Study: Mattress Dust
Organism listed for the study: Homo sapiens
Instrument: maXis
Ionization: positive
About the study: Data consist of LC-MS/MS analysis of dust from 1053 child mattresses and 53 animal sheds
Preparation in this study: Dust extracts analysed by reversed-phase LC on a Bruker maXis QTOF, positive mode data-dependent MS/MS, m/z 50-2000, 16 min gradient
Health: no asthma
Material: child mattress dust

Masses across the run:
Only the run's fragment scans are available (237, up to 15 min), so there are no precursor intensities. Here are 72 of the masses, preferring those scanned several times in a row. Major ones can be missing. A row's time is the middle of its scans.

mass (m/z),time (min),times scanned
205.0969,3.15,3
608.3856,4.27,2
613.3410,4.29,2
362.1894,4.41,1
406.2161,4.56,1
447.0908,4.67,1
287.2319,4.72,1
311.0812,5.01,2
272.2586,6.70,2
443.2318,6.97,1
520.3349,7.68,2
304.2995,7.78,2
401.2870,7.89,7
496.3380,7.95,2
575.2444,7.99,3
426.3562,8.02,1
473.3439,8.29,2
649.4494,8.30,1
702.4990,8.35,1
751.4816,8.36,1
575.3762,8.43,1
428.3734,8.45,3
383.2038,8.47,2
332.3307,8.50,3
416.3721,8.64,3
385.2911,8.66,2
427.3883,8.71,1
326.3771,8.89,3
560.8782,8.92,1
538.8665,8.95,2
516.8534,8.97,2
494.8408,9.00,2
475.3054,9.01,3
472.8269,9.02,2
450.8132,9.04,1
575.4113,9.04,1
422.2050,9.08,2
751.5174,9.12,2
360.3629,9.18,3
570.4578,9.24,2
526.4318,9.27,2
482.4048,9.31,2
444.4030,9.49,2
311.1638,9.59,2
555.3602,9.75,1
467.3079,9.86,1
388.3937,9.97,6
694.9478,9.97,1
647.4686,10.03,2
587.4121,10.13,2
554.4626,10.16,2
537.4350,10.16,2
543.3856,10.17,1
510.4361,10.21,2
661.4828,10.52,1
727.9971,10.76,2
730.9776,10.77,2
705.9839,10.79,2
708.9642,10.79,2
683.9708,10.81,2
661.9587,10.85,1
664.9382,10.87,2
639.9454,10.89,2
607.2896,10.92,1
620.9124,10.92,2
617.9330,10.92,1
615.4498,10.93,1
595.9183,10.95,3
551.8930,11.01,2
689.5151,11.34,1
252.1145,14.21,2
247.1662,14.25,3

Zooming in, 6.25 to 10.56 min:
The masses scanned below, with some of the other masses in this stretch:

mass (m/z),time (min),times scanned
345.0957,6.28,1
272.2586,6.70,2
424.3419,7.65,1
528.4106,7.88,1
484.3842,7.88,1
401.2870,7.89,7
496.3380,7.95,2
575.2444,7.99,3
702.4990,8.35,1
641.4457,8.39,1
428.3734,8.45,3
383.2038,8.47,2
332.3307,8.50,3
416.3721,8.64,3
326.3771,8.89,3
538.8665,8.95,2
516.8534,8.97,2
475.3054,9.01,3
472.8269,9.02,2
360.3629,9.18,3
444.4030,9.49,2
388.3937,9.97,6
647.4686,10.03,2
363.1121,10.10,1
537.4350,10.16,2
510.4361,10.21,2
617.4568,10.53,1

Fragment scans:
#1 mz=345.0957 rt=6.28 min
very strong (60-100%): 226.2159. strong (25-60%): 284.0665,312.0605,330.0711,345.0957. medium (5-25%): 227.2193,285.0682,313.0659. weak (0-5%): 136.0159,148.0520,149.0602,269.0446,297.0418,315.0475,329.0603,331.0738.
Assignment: Ion C18H17O7+, likely [M+H]+ of C18H16O7; structure open.

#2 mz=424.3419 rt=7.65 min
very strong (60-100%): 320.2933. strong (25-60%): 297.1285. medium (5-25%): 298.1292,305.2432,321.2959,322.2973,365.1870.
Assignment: Composition C25H46NO4+; not identified further. A better scan would help confirm this. Much of the strong signal is not assigned to this ion.

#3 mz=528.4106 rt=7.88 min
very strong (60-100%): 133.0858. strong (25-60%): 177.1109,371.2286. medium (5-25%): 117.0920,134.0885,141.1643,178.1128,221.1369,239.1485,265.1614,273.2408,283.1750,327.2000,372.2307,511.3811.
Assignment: [M+NH4]+ of C26H54O9; a weak lead is CCCCCCCCCCOCCOCCOCCOCCOCCOCCOCCOCCO or something close to it.
Peak formulas, by exact mass: 511.3811 C26H55O9+ loss of NH3; 371.2286 C16H35O9+ loss of C10H23N; 327.2000 C14H31O8+; 283.1750 C12H27O7+; 273.2408 C16H33O3+; 239.1485 C10H23O6+; 221.1369 C10H21O5+; 141.1643 C10H21+; 117.0920 C6H13O2+

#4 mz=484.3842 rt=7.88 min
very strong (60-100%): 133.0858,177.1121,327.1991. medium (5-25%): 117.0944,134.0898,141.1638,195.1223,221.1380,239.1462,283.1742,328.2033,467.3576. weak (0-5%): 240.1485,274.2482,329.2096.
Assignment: [M+NH4]+ of C24H50O8; a weak lead is CCCCCCCCCCOCCOCCOCCOCCOCCOCCOCCO or something close to it.
Peak formulas, by exact mass: 467.3576 C24H51O8+ loss of NH3; 327.1991 C14H31O8+ loss of C10H23N; 283.1742 C12H27O7+; 239.1462 C10H23O6+; 221.1380 C10H21O5+; 195.1223 C8H19O5+; 141.1638 C10H21+

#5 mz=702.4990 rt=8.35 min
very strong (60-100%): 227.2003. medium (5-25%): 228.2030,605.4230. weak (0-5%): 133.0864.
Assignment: [M+NH4]+ of C34H68O13; probably CCCCCCCCCCCC(=O)OCCOCCOCCOCCOCCOCCOCCOCCOCCOCCOCCO or a near isomer.
Peak formulas, by exact mass: 605.4230 C32H61O10+; 227.2003 C14H27O2+

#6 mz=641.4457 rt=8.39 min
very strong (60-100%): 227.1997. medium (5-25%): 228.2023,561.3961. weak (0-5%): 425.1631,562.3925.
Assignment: [M+H]+ of C32H64O12; probably CCCCCCCCCCCC(=O)OCCOCCOCCOCCOCCOCCOCCOCCOCCOCCO or a near isomer.
Peak formulas, by exact mass: 561.3961 C30H57O9+; 227.1997 C14H27O2+

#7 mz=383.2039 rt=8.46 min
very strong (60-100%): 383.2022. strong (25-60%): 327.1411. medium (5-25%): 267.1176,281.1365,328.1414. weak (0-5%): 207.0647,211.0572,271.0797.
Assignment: Likely Tributyl citrate, CCCCOC(=O)CC(O)(CC(=O)OCCCC)C(=O)OCCCC (C18H32O7, [M+Na]+). Class: Carboxylic acids and derivatives.
Possible structures for C18H32O7 [M+Na]+ (probability): Tributyl citrate, CCCCOC(=O)CC(O)(CC(=O)OCCCC)C(=O)OCCCC, p=86%; tris(2-methylpropyl) 2-hydroxypropane-1,2,3-tricarboxylate, CC(C)COC(=O)CC(O)(CC(=O)OCC(C)C)C(=O)OCC(C)C, p=6%; something else, p=8%
Peak formulas, by exact mass: 383.2022 precursor; 327.1411 C14H24NaO7+ loss of C4H8; 271.0797 C10H16NaO7+ loss of C8H16; 267.1176 C12H20NaO5+ loss of C6H12O2; 211.0572 C8H12NaO5+ loss of C10H20O2

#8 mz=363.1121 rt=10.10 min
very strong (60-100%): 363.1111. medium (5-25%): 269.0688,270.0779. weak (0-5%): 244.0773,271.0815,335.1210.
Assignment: [M+H]+ of C24H14N2O2; best candidate, uncertain: 2-[4-(1,3-benzoxazol-2-yl)naphthalen-1-yl]-1,3-benzoxazole, c1ccc2oc(-c3ccc(-c4nc5ccccc5o4)c4ccccc34)nc2c1.
Possible structures for C24H14N2O2 [M+H]+ (probability): 2-[4-(1,3-benzoxazol-2-yl)naphthalen-1-yl]-1,3-benzoxazole, c1ccc2oc(-c3ccc(-c4nc5ccccc5o4)c4ccccc34)nc2c1, p=52%; something else, p=48%
Peak formulas, by exact mass: 363.1111 precursor; 335.1210 C23H15N2O+ loss of CO; 244.0773 C17H10NO+ loss of C7H5NO

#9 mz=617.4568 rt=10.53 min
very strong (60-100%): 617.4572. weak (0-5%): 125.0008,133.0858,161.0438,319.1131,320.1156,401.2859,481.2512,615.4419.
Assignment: Best ion formula, uncertain: C32H66NaO9+. This ion alone may not settle the call.

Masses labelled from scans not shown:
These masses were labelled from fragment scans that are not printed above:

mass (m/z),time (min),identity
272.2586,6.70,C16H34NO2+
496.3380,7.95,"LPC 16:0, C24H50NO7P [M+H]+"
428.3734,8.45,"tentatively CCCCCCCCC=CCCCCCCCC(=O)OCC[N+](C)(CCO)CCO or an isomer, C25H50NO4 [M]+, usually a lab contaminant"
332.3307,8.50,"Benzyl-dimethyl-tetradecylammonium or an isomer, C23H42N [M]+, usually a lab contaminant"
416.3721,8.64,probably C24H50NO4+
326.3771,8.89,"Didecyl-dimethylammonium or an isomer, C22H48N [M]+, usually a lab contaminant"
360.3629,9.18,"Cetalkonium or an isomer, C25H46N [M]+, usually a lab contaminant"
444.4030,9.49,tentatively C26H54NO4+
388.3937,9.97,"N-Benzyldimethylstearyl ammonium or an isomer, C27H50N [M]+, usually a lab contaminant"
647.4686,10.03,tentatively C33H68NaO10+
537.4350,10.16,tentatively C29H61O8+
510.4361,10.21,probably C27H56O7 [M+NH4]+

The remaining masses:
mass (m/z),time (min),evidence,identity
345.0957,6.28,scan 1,probably C18H16O7 [M+H]+
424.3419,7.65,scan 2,probably C25H46NO4+ (the spectrum may be mixed)
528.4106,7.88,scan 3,"tentatively CCCCCCCCCCOCCOCCOCCOCCOCCOCCOCCOCCO or an isomer, C26H54O9 [M+NH4]+, usually a lab contaminant"
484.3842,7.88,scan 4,"tentatively CCCCCCCCCCOCCOCCOCCOCCOCCOCCOCCO or an isomer, C24H50O8 [M+NH4]+, usually a lab contaminant"
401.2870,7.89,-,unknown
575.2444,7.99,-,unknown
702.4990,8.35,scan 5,"likely CCCCCCCCCCCC(=O)OCCOCCOCCOCCOCCOCCOCCOCCOCCOCCOCCO or an isomer, C34H68O13 [M+NH4]+, usually a lab contaminant"
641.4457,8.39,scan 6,"likely CCCCCCCCCCCC(=O)OCCOCCOCCOCCOCCOCCOCCOCCOCCOCCO or an isomer, C32H64O12 [M+H]+, usually a lab contaminant"
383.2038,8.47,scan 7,"likely Tributyl citrate, C18H32O7 [M+Na]+, usually a lab contaminant"
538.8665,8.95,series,"probably a PEG-type polymer or detergent, in a series 44.026 Da apart in neutral mass"
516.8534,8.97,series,"probably a PEG-type polymer or detergent, in a series 44.026 Da apart in neutral mass"
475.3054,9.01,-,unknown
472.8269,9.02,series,"probably a PEG-type polymer or detergent, in a series 44.026 Da apart in neutral mass"
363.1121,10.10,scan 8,"tentatively 2-[4-(1,3-benzoxazol-2-yl)naphthalen-1-yl]-1,3-benzoxazole, C24H14N2O2 [M+H]+"
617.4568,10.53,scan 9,tentatively C32H66NaO9+